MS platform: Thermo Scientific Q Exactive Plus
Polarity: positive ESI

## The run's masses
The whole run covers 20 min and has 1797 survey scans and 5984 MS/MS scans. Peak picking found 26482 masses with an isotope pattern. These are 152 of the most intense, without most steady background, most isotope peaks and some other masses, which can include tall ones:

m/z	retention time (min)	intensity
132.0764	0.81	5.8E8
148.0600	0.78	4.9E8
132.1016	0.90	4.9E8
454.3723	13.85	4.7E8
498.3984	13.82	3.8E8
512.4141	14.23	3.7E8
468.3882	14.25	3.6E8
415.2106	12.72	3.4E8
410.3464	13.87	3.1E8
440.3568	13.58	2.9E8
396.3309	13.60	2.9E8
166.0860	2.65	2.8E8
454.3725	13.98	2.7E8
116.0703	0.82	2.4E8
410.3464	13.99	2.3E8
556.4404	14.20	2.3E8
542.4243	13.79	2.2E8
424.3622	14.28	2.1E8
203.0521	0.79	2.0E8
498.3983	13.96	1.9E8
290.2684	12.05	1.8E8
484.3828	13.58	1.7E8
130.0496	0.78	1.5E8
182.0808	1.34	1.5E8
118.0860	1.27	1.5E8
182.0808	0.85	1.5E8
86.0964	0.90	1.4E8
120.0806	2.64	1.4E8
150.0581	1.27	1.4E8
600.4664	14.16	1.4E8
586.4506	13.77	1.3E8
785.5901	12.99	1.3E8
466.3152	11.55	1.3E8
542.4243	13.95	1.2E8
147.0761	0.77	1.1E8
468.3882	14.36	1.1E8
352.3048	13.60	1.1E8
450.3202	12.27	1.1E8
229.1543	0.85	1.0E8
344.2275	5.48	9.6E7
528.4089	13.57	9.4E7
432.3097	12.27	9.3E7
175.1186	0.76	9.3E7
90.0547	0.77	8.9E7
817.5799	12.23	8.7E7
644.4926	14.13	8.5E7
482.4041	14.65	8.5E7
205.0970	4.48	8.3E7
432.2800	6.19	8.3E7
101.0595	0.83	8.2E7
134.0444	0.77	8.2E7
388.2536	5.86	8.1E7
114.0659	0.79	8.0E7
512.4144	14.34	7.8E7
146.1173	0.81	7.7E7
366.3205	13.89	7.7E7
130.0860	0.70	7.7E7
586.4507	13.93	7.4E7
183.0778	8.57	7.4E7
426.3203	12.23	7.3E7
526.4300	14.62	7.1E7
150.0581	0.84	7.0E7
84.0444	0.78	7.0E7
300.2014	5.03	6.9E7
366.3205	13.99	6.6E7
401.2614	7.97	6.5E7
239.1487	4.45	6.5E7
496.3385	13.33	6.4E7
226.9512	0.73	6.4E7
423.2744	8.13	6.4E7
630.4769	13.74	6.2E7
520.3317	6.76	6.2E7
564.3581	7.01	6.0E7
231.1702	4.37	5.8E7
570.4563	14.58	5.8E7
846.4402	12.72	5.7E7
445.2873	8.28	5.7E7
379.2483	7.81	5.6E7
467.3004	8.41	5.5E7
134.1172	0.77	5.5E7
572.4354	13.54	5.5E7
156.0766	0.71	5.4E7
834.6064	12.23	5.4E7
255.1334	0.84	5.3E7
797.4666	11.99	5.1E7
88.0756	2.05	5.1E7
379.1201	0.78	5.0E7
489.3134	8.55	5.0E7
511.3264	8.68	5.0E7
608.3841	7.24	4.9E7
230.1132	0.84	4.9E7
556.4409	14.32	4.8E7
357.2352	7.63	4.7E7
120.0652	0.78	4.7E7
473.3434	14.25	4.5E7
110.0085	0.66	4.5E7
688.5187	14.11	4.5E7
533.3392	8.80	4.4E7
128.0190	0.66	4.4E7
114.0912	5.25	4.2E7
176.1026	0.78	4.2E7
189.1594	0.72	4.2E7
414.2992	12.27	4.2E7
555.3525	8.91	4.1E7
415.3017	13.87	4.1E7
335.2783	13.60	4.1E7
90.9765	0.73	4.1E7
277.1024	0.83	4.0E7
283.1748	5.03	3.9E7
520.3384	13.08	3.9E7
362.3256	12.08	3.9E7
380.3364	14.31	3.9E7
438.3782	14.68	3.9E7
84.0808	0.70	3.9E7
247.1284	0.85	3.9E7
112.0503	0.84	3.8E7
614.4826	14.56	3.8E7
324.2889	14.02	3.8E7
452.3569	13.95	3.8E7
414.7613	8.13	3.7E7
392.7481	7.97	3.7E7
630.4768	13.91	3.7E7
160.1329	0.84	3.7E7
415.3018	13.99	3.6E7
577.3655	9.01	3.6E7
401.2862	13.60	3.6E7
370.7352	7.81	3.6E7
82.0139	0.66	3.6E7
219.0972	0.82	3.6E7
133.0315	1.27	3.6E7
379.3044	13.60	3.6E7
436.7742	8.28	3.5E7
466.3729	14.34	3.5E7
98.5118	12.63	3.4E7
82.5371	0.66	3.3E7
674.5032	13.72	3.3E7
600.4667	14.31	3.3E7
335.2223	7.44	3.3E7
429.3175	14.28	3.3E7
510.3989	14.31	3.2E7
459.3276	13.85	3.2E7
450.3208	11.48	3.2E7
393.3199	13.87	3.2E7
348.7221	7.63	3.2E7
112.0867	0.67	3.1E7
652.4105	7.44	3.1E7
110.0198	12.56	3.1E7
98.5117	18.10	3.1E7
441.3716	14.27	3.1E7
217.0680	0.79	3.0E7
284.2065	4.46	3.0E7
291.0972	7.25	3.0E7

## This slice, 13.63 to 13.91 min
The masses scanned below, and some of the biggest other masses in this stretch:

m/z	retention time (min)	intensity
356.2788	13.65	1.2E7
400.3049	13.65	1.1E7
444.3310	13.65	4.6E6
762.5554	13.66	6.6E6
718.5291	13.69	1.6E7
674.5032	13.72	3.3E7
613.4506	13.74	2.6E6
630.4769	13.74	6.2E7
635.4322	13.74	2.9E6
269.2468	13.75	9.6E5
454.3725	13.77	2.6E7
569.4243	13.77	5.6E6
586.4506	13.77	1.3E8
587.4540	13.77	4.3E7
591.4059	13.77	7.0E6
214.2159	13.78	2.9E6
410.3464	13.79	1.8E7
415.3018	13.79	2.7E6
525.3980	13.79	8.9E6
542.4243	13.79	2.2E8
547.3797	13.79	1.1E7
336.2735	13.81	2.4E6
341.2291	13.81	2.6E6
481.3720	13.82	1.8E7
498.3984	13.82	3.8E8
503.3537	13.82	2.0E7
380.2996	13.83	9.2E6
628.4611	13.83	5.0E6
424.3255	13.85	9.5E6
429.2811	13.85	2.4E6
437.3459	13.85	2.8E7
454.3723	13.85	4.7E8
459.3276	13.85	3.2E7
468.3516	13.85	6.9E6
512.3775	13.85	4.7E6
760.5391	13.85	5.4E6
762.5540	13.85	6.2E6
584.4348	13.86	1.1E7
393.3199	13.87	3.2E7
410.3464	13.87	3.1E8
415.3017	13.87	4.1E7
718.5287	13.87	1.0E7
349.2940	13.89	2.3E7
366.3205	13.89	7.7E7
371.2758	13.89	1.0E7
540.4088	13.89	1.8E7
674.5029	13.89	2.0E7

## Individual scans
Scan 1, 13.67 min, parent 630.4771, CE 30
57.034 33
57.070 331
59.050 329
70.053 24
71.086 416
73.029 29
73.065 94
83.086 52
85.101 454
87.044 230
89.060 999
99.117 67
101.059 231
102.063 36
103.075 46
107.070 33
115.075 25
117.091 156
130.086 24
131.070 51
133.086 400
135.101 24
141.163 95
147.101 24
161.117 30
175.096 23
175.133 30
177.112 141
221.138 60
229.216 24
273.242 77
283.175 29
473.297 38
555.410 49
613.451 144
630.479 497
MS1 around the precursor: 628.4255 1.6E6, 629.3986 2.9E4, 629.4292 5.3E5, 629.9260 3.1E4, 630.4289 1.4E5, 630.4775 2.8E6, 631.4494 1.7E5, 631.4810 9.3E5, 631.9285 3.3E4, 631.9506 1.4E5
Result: [M+NH4]+ of C31H64O11; a weak lead is CCCCCCCCCCCOCCOCCOCCOCCOCCOCCOCCOCCOCCOCCO or something close to it. (p = 0.57).
Peak formulas, by exact mass: 57.070 C4H9+ | 59.050 C3H7O+ | 71.086 C5H11+ | 73.065 C4H9O+ | 83.086 C6H11+ | 85.101 C6H13+ | 87.044 C4H7O2+ | 89.060 C4H9O2+ | 99.117 C7H15+ | 101.059 C5H9O2+ | 103.075 C5H11O2+ | 117.091 C6H13O2+ | 131.070 C6H11O3+ | 141.163 C10H21+ | 177.112 C8H17O4+ | 221.138 C10H21O5+ | 273.242 C16H33O3+ | 555.410 C28H59O10+ (C3H9NO lost) | 613.451 C31H65O11+ (NH3 lost) | 630.479 C31H68NO11+ precursor

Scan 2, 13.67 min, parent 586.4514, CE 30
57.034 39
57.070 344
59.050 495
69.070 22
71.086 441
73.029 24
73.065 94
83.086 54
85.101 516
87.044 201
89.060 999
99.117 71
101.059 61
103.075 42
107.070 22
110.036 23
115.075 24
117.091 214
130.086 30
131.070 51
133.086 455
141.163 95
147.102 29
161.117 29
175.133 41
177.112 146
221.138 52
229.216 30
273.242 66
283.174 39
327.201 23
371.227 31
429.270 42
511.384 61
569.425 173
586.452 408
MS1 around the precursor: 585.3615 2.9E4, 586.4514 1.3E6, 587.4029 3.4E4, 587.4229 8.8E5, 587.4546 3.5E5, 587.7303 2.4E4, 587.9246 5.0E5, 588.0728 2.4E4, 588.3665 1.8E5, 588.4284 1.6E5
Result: [M+NH4]+ of C29H60O10; a weak lead is CCCCCCCCCCCOCCOCCOCCOCCOCCOCCOCCOCCOCCO or something close to it. (p = 0.52).
Possible structures for C29H60O10 [M+NH4]+ (probability): CCCCCCCCCCCOCCOCCOCCOCCOCCOCCOCCOCCOCCO: 0.26 | none of these: 0.74
Peak formulas, by exact mass: 57.070 C4H9+ | 59.050 C3H7O+ | 71.086 C5H11+ | 73.065 C4H9O+ | 83.086 C6H11+ | 85.101 C6H13+ | 87.044 C4H7O2+ | 89.060 C4H9O2+ | 99.117 C7H15+ | 101.059 C5H9O2+ | 103.075 C5H11O2+ | 117.091 C6H13O2+ | 131.070 C6H11O3+ | 141.163 C10H21+ | 175.133 C9H19O3+ | 177.112 C8H17O4+ | 221.138 C10H21O5+ | 273.242 C16H33O3+ | 429.270 C19H41O10+ | 511.384 C26H55O9+ (C3H9NO lost) | 569.425 C29H61O10+ (NH3 lost) | 586.452 C29H64NO10+ precursor

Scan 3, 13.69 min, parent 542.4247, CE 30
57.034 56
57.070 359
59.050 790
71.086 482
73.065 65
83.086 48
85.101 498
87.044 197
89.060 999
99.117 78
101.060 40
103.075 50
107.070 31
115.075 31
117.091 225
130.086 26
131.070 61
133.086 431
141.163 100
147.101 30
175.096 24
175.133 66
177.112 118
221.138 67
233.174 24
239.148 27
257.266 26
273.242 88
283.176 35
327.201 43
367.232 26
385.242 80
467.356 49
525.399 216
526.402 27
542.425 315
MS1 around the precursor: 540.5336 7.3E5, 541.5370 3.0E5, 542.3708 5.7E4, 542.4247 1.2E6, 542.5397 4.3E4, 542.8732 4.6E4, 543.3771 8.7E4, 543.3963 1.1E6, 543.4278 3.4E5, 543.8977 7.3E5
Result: [M+NH4]+ of C27H56O9; a weak lead is CCCCCCCCCCOCC(C)OCCOCCOCCOCCOCCOCCOCCO or something close to it. (p = 0.52).
Possible structures for C27H56O9 [M+NH4]+ (probability): CCCCCCCCCCOCC(C)OCCOCCOCCOCCOCCOCCOCCO: 0.39 | CCCCCCCCCCOCCCOCCOCCOCCOCCOCCOCCOCCO (in silico): 0.04 | CCCCCCCCCCCOCCOCCOCCOCCOCCOCCOCCOCCO: 0.03 | none of these: 0.54
Peak formulas, by exact mass: 57.034 C3H5O+ | 57.070 C4H9+ | 59.050 C3H7O+ | 71.086 C5H11+ | 73.065 C4H9O+ | 83.086 C6H11+ | 85.101 C6H13+ | 87.044 C4H7O2+ | 89.060 C4H9O2+ | 99.117 C7H15+ | 103.075 C5H11O2+ | 117.091 C6H13O2+ | 131.070 C6H11O3+ | 141.163 C10H21+ | 175.133 C9H19O3+ | 177.112 C8H17O4+ | 221.138 C10H21O5+ | 273.242 C16H33O3+ | 327.201 C14H31O8+ | 385.242 C17H37O9+ | 467.356 C24H51O8+ (C3H9NO lost) | 525.399 C27H57O9+ (NH3 lost) | 542.425 C27H60NO9+ precursor

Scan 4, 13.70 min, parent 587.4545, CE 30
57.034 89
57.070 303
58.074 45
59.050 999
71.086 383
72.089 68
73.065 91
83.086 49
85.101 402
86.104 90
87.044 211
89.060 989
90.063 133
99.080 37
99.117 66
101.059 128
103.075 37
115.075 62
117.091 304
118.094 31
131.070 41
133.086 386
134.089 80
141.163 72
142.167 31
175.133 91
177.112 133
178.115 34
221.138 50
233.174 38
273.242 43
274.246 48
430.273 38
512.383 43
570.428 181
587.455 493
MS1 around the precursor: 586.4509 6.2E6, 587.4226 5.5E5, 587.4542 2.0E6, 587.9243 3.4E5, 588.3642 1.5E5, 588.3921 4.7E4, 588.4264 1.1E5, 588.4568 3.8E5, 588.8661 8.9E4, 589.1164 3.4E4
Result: [M+NH4]+ of C29H60O10; a weak lead is CCCCCCCCCCCOCCOCCOCCOCCOCCOCCOCCOCCOCCO or something close to it. (p = 0.51) Likely class: Organooxygen compounds. What was isolated is the M+1 isotope of that ion.

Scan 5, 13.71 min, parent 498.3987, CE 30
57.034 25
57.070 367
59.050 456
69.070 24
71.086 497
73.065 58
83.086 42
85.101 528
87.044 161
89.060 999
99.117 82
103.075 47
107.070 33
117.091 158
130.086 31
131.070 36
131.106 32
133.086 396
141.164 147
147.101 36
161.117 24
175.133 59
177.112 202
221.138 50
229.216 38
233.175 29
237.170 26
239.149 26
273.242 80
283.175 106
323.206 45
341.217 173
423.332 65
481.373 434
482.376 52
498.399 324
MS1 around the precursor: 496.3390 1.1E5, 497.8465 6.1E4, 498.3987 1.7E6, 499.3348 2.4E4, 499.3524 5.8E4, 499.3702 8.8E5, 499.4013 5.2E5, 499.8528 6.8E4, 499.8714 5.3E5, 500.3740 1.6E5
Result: [M+NH4]+ of C25H52O8; a weak lead is CCCCCCCCCCCOCCOCCOCCOCCOCCOCCOCCO or something close to it. (p = 0.52).
Peak formulas, by exact mass: 57.070 C4H9+ | 59.050 C3H7O+ | 71.086 C5H11+ | 73.065 C4H9O+ | 83.086 C6H11+ | 85.101 C6H13+ | 87.044 C4H7O2+ | 89.060 C4H9O2+ | 99.117 C7H15+ | 103.075 C5H11O2+ | 117.091 C6H13O2+ | 141.164 C10H21+ | 175.133 C9H19O3+ | 177.112 C8H17O4+ | 221.138 C10H21O5+ | 273.242 C16H33O3+ | 283.175 C12H27O7+ | 341.217 C15H33O8+ | 423.332 C22H47O7+ (C3H9NO lost) | 481.373 C25H53O8+ (NH3 lost) | 498.399 C25H56NO8+ precursor

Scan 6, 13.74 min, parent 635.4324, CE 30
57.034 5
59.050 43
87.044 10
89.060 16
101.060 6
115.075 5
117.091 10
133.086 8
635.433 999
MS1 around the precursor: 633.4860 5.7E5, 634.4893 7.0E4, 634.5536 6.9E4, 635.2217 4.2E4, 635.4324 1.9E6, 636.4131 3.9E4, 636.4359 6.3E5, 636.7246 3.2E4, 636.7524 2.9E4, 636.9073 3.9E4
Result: Appears at about the same time as scan 1, and together they fit one molecule, C31H64O11, as [M+NH4]+ there and [M+Na]+ here. So this ion is probably C31H64NaO11+.
Peak formulas, by exact mass: 57.034 C3H5O+ | 59.050 C3H7O+ | 87.044 C4H7O2+ | 89.060 C4H9O2+ | 101.060 C5H9O2+ | 115.075 C6H11O2+ | 117.091 C6H13O2+ | 635.433 C31H64NaO11+ precursor

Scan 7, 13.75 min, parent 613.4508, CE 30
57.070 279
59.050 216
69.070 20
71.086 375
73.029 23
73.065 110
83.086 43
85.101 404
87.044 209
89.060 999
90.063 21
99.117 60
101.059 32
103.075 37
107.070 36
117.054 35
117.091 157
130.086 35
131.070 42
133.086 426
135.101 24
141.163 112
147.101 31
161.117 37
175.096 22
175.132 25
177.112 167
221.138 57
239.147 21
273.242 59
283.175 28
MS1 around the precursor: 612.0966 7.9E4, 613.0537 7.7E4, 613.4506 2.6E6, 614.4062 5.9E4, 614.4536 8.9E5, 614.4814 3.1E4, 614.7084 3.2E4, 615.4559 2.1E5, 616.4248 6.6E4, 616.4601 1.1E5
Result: Appears at about the same time as scan 1, and the two masses fit one molecule, C31H64O11, as [M+NH4]+ there and [M+H]+ here. The ion is then C31H65O11+.
Possible structures for C31H64O11 [M+H]+ (probability): CCCCCCCCCCCOCCOCCOCCOCCOCCOCCOCCOCCOCCOCCO: 0.17 | CCCCCCCCCCOCCCOCCOCCOCCOCCOCCOCCOCCOCCOCCO (in silico): 0.06 | CCCCCCCCCCOCC(C)OCCOCCOCCOCCOCCOCCOCCOCCOCCO (in silico): 0.03 | none of these: 0.74
Peak formulas, by exact mass: 57.070 C4H9+ | 59.050 C3H7O+ | 71.086 C5H11+ | 73.065 C4H9O+ | 83.086 C6H11+ | 85.101 C6H13+ | 87.044 C4H7O2+ | 89.060 C4H9O2+ | 99.117 C7H15+ | 117.091 C6H13O2+ | 131.070 C6H11O3+ | 141.163 C10H21+ | 177.112 C8H17O4+ | 221.138 C10H21O5+ | 273.242 C16H33O3+

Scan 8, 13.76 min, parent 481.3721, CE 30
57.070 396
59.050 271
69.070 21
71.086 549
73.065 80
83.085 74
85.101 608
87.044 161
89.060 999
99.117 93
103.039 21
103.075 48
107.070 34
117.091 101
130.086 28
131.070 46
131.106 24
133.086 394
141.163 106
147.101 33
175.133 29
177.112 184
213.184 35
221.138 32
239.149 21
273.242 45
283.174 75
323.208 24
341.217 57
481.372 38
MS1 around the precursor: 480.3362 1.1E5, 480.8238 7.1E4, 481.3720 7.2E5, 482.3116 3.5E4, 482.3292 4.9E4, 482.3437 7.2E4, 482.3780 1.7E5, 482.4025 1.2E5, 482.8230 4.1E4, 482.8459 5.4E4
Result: Appears at about the same time as scan 5, and the two masses fit one molecule, C25H52O8, as [M+NH4]+ there and [M+H]+ here. That would make the ion C25H53O8+.
Peak formulas, by exact mass: 57.070 C4H9+ | 59.050 C3H7O+ | 71.086 C5H11+ | 73.065 C4H9O+ | 83.085 C6H11+ | 85.101 C6H13+ | 87.044 C4H7O2+ | 89.060 C4H9O2+ | 99.117 C7H15+ | 103.075 C5H11O2+ | 117.091 C6H13O2+ | 131.070 C6H11O3+ | 141.163 C10H21+ | 177.112 C8H17O4+ | 273.242 C16H33O3+ | 283.174 C12H27O7+ | 341.217 C15H33O8+ | 481.372 C25H53O8+ precursor

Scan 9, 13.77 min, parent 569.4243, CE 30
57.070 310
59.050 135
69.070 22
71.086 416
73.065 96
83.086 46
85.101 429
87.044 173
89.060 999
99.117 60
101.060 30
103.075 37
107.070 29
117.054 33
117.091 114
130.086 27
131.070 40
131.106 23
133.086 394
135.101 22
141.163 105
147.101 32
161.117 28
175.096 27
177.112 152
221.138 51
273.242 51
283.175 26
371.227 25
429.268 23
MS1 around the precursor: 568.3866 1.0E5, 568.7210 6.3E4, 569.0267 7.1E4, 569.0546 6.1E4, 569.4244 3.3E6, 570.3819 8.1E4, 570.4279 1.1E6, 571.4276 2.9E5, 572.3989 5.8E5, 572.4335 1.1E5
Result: Comes out with scan 2, and together they fit one molecule, C29H60O10, as [M+NH4]+ there and [M+H]+ here. [M+H]+ of C29H60O10; a weak lead is CCCCCCCCCCCOCCOCCOCCOCCOCCOCCOCCOCCOCCO or something close to it. (p = 0.51).
Peak formulas, by exact mass: 57.070 C4H9+ | 59.050 C3H7O+ | 71.086 C5H11+ | 73.065 C4H9O+ | 83.086 C6H11+ | 85.101 C6H13+ | 87.044 C4H7O2+ | 89.060 C4H9O2+ | 99.117 C7H15+ | 117.091 C6H13O2+ | 141.163 C10H21+ | 177.112 C8H17O4+ | 221.138 C10H21O5+ | 273.242 C16H33O3+

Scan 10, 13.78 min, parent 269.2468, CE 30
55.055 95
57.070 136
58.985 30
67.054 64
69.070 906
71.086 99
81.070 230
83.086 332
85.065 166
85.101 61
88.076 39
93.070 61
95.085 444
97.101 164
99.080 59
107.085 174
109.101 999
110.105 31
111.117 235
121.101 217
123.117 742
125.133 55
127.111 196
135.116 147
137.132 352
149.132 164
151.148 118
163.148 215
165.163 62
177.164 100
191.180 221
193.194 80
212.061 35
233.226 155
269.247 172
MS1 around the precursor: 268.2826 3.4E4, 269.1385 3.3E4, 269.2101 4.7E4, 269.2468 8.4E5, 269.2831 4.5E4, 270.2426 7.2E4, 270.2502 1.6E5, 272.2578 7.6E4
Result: Likely formula C17H32O2 ([M+H]+, ion C17H33O2+). (p = 0.86).
Possible structures for C17H32O2 [M+H]+ (probability): CC(O)CC1C(C)(O)CCC2C(C)(C)CCCC21C: 0.16 | none of these: 0.84
Peak formulas, by exact mass: 55.055 C4H7+ | 57.070 C4H9+ | 67.054 C5H7+ | 69.070 C5H9+ | 71.086 C5H11+ | 81.070 C6H9+ | 83.086 C6H11+ | 85.065 C5H9O+ | 85.101 C6H13+ | 93.070 C7H9+ | 95.085 C7H11+ | 97.101 C7H13+ | 99.080 C6H11O+ | 107.085 C8H11+ | 109.101 C8H13+ | 111.117 C8H15+ | 121.101 C9H13+ | 123.117 C9H15+ | 125.133 C9H17+ | 127.111 C8H15O+ | 135.116 C10H15+ | 137.132 C10H17+ | 151.148 C11H19+ | 165.163 C12H21+ | 191.180 C14H23+ | 193.194 C14H25+ (C3H8O2 lost) | 233.226 C17H29+ (2 H2O lost) | 269.247 C17H33O2+ precursor

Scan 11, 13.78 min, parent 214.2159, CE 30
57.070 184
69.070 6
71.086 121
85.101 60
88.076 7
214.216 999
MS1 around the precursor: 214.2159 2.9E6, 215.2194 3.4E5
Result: The ion is C13H28NO+. (p = 1.00).
Peak formulas, by exact mass: 57.070 C4H9+ | 71.086 C5H11+ | 85.101 C6H13+ | 88.076 C4H10NO+ | 214.216 C13H28NO+ precursor

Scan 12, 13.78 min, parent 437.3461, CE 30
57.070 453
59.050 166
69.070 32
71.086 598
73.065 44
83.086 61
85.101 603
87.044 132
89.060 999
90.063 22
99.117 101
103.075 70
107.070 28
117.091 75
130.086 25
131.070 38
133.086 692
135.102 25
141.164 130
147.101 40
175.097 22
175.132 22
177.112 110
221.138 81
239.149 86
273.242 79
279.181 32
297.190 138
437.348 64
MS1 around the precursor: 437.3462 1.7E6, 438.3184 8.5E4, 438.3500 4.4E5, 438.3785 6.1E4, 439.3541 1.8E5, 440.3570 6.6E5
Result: The ion is C23H49O7+. (p = 1.00). Likely class: Organooxygen compounds.
Peak formulas, by exact mass: 57.070 C4H9+ | 59.050 C3H7O+ | 71.086 C5H11+ | 73.065 C4H9O+ | 83.086 C6H11+ | 85.101 C6H13+ | 87.044 C4H7O2+ | 89.060 C4H9O2+ | 99.117 C7H15+ | 103.075 C5H11O2+ | 117.091 C6H13O2+ | 141.164 C10H21+ | 147.101 C7H15O3+ | 177.112 C8H17O4+ | 221.138 C10H21O5+ | 239.149 C10H23O6+ | 273.242 C16H33O3+ | 297.190 C13H29O7+ | 437.348 C23H49O7+ precursor

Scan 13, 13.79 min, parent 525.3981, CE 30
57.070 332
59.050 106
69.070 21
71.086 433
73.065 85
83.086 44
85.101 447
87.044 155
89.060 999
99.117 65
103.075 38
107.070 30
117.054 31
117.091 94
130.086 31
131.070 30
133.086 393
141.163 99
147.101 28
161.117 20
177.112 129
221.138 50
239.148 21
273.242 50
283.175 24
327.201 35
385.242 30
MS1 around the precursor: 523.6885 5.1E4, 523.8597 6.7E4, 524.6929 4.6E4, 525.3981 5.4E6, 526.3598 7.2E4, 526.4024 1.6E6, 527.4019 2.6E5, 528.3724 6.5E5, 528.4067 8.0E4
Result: Elutes with scan 3, and together they fit one molecule, C27H56O9, as [M+NH4]+ there and [M+H]+ here. The ion is then C27H57O9+.
Possible structures for C27H56O9 [M+H]+ (probability): CCCCCCCCCCCOCCOCCOCCOCCOCCOCCOCCOCCO: 0.43 | none of these: 0.57
Peak formulas, by exact mass: 57.070 C4H9+ | 59.050 C3H7O+ | 71.086 C5H11+ | 73.065 C4H9O+ | 83.086 C6H11+ | 85.101 C6H13+ | 87.044 C4H7O2+ | 89.060 C4H9O2+ | 99.117 C7H15+ | 117.091 C6H13O2+ | 141.163 C10H21+ | 177.112 C8H17O4+ | 221.138 C10H21O5+ | 273.242 C16H33O3+

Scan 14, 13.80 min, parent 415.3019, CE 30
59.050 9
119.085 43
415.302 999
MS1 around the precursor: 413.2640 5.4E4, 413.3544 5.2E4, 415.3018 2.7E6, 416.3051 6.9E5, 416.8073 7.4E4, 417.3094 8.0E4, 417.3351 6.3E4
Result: Likely formula C21H44O6 ([M+Na]+, ion C21H44NaO6+). (p = 0.91). Likely class: Organooxygen compounds. This ion alone may not settle the call.
Peak formulas, by exact mass: 59.050 C3H7O+ | 119.085 C9H11+ | 415.302 C21H44NaO6+ precursor

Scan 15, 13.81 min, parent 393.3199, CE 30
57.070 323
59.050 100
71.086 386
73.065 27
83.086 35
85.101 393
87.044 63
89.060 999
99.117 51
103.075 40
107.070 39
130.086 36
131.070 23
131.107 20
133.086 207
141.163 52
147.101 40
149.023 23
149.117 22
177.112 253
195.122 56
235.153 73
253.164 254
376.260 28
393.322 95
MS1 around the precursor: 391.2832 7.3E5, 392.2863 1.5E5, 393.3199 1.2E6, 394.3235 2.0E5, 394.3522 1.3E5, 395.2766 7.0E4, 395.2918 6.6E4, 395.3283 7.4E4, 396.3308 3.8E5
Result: The ion is C21H45O6+. Possibly formed in the source. (p = 1.00).
Peak formulas, by exact mass: 57.070 C4H9+ | 59.050 C3H7O+ | 71.086 C5H11+ | 85.101 C6H13+ | 87.044 C4H7O2+ | 99.117 C7H15+ | 103.075 C5H11O2+ | 141.163 C10H21+ | 195.122 C8H19O5+ | 235.153 C11H23O5+ | 253.164 C11H25O6+ | 393.322 C21H45O6+ precursor

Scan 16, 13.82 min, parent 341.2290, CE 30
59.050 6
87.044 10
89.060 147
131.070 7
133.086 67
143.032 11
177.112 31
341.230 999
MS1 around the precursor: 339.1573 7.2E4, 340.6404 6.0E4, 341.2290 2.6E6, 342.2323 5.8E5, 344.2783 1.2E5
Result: Likely formula C17H34O5 ([M+Na]+, ion C17H34NaO5+). This ion alone may not settle the call. (p = 0.92).
Peak formulas, by exact mass: 87.044 C4H7O2+ | 131.070 C6H11O3+ | 143.032 C4H8NaO4+ | 341.230 C17H34NaO5+ precursor

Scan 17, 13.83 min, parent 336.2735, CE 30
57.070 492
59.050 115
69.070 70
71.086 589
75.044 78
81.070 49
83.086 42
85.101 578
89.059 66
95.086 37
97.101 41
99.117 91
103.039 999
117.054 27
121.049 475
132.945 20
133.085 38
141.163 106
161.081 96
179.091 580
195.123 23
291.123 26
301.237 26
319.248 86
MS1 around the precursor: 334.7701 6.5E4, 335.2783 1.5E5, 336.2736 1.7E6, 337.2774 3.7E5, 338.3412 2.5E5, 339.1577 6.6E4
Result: Appears at about the same time as scan 16, and together they fit one molecule, C17H34O5, as [M+Na]+ there and [M+NH4]+ here. That would make the ion C17H38NO5+.
Peak formulas, by exact mass: 57.070 C4H9+ | 59.050 C3H7O+ | 69.070 C5H9+ | 71.086 C5H11+ | 75.044 C3H7O2+ | 81.070 C6H9+ | 83.086 C6H11+ | 85.101 C6H13+ | 97.101 C7H13+ | 99.117 C7H15+ | 103.039 C4H7O3+ | 121.049 C4H9O4+ | 141.163 C10H21+ | 161.081 C7H13O4+ | 179.091 C7H15O5+ | 319.248 C17H35O5+ (NH3 lost)

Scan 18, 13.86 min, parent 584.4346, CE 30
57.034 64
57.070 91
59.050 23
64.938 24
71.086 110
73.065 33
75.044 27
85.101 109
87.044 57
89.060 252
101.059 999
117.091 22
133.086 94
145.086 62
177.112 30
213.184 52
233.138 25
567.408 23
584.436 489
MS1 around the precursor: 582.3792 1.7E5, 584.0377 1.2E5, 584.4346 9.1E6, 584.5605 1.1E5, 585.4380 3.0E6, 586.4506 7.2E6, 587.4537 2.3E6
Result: Likely formula C29H58O10 ([M+NH4]+, ion C29H62NO10+). (p = 0.93).
Peak formulas, by exact mass: 57.034 C3H5O+ | 57.070 C4H9+ | 71.086 C5H11+ | 85.101 C6H13+ | 87.044 C4H7O2+ | 89.060 C4H9O2+ | 101.059 C5H9O2+ | 145.086 C7H13O3+ | 213.184 C13H25O2+ | 584.436 C29H62NO10+ precursor

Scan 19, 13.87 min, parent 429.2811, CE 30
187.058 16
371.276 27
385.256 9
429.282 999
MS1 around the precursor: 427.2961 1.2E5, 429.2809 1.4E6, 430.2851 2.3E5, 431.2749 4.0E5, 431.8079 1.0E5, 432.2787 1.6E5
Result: Likely formula C21H42O7 ([M+Na]+, ion C21H42NaO7+). (p = 0.96).
Possible structures for C21H42O7 [M+Na]+ (probability): CCCCCCCCCCCOCCOCCOCCOCCOCC(=O)O: 0.44 | none of these: 0.56
Peak formulas, by exact mass: 187.058 C6H12NaO5+ | 371.276 C19H40NaO5+ (C2H2O2 lost) | 385.256 C19H38NaO6+ (C2H4O lost) | 429.282 C21H42NaO7+ precursor

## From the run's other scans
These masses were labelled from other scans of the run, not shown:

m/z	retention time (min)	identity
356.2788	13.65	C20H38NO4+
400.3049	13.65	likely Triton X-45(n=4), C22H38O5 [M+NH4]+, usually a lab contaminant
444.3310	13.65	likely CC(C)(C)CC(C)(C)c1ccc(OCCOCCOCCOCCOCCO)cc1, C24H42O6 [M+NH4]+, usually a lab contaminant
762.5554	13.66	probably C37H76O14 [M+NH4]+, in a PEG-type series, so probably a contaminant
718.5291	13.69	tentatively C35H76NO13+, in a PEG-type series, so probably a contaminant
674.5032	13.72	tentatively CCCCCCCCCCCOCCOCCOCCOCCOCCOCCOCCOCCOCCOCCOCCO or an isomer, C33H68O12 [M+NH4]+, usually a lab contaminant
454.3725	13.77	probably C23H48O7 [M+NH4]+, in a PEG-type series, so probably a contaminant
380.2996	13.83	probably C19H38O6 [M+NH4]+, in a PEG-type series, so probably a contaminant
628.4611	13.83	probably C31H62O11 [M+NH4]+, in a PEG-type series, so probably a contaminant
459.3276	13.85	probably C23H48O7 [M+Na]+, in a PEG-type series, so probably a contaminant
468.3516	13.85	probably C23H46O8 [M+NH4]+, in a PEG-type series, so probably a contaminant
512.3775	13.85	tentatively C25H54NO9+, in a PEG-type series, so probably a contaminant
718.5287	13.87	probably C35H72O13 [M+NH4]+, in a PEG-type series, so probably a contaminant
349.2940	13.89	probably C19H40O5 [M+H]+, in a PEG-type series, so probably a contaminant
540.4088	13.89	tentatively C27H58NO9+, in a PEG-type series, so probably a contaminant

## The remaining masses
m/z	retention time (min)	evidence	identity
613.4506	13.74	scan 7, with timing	probably [M+H]+ of the molecule that gives 630.4769 (tentatively CCCCCCCCCCCOCCOCCOCCOCCOCCOCCOCCOCCOCCOCCO or an isomer), usually a lab contaminant
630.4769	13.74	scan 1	tentatively CCCCCCCCCCCOCCOCCOCCOCCOCCOCCOCCOCCOCCOCCO or an isomer, C31H64O11 [M+NH4]+, usually a lab contaminant
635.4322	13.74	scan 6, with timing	probably [M+Na]+ of the molecule that gives 630.4769 (tentatively CCCCCCCCCCCOCCOCCOCCOCCOCCOCCOCCOCCOCCOCCO or an isomer), usually a lab contaminant
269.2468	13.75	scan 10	probably C17H32O2 [M+H]+
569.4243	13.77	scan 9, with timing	probably [M+H]+ of the molecule that gives 586.4506 (tentatively CCCCCCCCCCCOCCOCCOCCOCCOCCOCCOCCOCCOCCO or an isomer), usually a lab contaminant
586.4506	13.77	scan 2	tentatively CCCCCCCCCCCOCCOCCOCCOCCOCCOCCOCCOCCOCCO or an isomer, C29H60O10 [M+NH4]+, usually a lab contaminant
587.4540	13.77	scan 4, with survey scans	probably an isotope peak of 586.4506
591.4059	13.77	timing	probably [M+Na]+ of the molecule that gives 586.4506 (tentatively CCCCCCCCCCCOCCOCCOCCOCCOCCOCCOCCOCCOCCO or an isomer), usually a lab contaminant
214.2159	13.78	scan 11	C13H28NO+
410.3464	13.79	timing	probably [M+NH4]+ of the molecule that gives 415.3018 (C21H44O6), in a PEG-type series, so probably a contaminant
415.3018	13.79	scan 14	probably C21H44O6 [M+Na]+, in a PEG-type series, so probably a contaminant
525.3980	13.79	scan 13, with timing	probably [M+H]+ of the molecule that gives 542.4243 (tentatively CCCCCCCCCCOCC(C)OCCOCCOCCOCCOCCOCCOCCO or an isomer), usually a lab contaminant
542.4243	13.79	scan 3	tentatively CCCCCCCCCCOCC(C)OCCOCCOCCOCCOCCOCCOCCO or an isomer, C27H56O9 [M+NH4]+, usually a lab contaminant
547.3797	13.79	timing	probably [M+Na]+ of the molecule that gives 542.4243 (tentatively CCCCCCCCCCOCC(C)OCCOCCOCCOCCOCCOCCOCCO or an isomer), usually a lab contaminant
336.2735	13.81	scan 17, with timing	probably [M+NH4]+ of the molecule that gives 341.2291 (C17H34O5)
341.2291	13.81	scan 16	probably C17H34O5 [M+Na]+
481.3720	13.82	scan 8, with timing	probably [M+H]+ of the molecule that gives 498.3984 (tentatively CCCCCCCCCCCOCCOCCOCCOCCOCCOCCOCCO or an isomer), usually a lab contaminant
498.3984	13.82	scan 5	tentatively CCCCCCCCCCCOCCOCCOCCOCCOCCOCCOCCO or an isomer, C25H52O8 [M+NH4]+, usually a lab contaminant
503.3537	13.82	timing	probably [M+Na]+ of the molecule that gives 498.3984 (tentatively CCCCCCCCCCCOCCOCCOCCOCCOCCOCCOCCO or an isomer), usually a lab contaminant
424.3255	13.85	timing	probably [M+NH4]+ of the molecule that gives 429.2811 (C21H42O7)
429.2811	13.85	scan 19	probably C21H42O7 [M+Na]+
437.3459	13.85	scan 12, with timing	probably [M+H]+ of the molecule that gives 459.3276 (C23H48O7), in a PEG-type series, so probably a contaminant
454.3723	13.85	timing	probably [M+NH4]+ of the molecule that gives 459.3276 (C23H48O7), in a PEG-type series, so probably a contaminant
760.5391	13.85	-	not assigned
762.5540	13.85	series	probably an ethoxylated polymer, in a series 44.026 Da apart in neutral mass
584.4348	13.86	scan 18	probably C29H58O10 [M+NH4]+, in a PEG-type series, so probably a contaminant
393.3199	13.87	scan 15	C21H45O6+, which with 415.3017 and 410.3464 fits [M+H]+ of C21H44O6, in a PEG-type series, so probably a contaminant
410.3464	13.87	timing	probably [M+NH4]+ of the molecule that gives 393.3199 (C21H44O6), in a PEG-type series, so probably a contaminant
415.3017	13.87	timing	probably [M+Na]+ of the molecule that gives 393.3199 (C21H44O6), in a PEG-type series, so probably a contaminant
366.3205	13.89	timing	probably [M+NH4]+ of the molecule that gives 349.2940 (C19H40O5), in a PEG-type series, so probably a contaminant
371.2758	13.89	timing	probably [M+Na]+ of the molecule that gives 349.2940 (C19H40O5), in a PEG-type series, so probably a contaminant
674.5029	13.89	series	probably an ethoxylated polymer, in a series 44.026 Da apart in neutral mass

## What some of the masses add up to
- At 13.74 min, 3 masses probably come from one molecule, tentatively CCCCCCCCCCCOCCOCCOCCOCCOCCOCCOCCOCCOCCOCCO or an isomer (C31H64O11), usually a lab contaminant: 630.4769 [M+NH4]+, 613.4506 [M+H]+ and 635.4322 [M+Na]+.
- At 13.77 min, 3 masses probably come from one molecule, tentatively CCCCCCCCCCCOCCOCCOCCOCCOCCOCCOCCOCCOCCO or an isomer (C29H60O10), usually a lab contaminant: 586.4506 [M+NH4]+, 569.4243 [M+H]+ and 591.4059 [M+Na]+.
- At 13.79 min, 3 masses probably come from one molecule, tentatively CCCCCCCCCCOCC(C)OCCOCCOCCOCCOCCOCCOCCO or an isomer (C27H56O9), usually a lab contaminant: 542.4243 [M+NH4]+, 525.3980 [M+H]+ and 547.3797 [M+Na]+.
- At 13.79 min, 2 masses probably come from one molecule, C21H44O6, in a PEG-type series, so probably a contaminant: 415.3018 [M+Na]+ and 410.3464 [M+NH4]+.
- At 13.81 min, 2 masses probably come from one molecule, C17H34O5: 341.2291 [M+Na]+ and 336.2735 [M+NH4]+.
- At 13.82 min, 3 masses probably come from one molecule, tentatively CCCCCCCCCCCOCCOCCOCCOCCOCCOCCOCCO or an isomer (C25H52O8), usually a lab contaminant: 498.3984 [M+NH4]+, 481.3720 [M+H]+ and 503.3537 [M+Na]+.
- At 13.85 min, 2 masses probably come from one molecule, C21H42O7: 429.2811 [M+Na]+ and 424.3255 [M+NH4]+.
- At 13.85 min, 3 masses probably come from one molecule, C23H48O7, in a PEG-type series, so probably a contaminant: 459.3276 [M+Na]+, 437.3459 [M+H]+ and 454.3723 [M+NH4]+.
- At 13.87 min, 3 masses probably come from one molecule, C21H44O6, in a PEG-type series, so probably a contaminant: 393.3199 [M+H]+, 415.3017 [M+Na]+ and 410.3464 [M+NH4]+.
- At 13.89 min, 3 masses probably come from one molecule, C19H40O5, in a PEG-type series, so probably a contaminant: 349.2940 [M+H]+, 371.2758 [M+Na]+ and 366.3205 [M+NH4]+.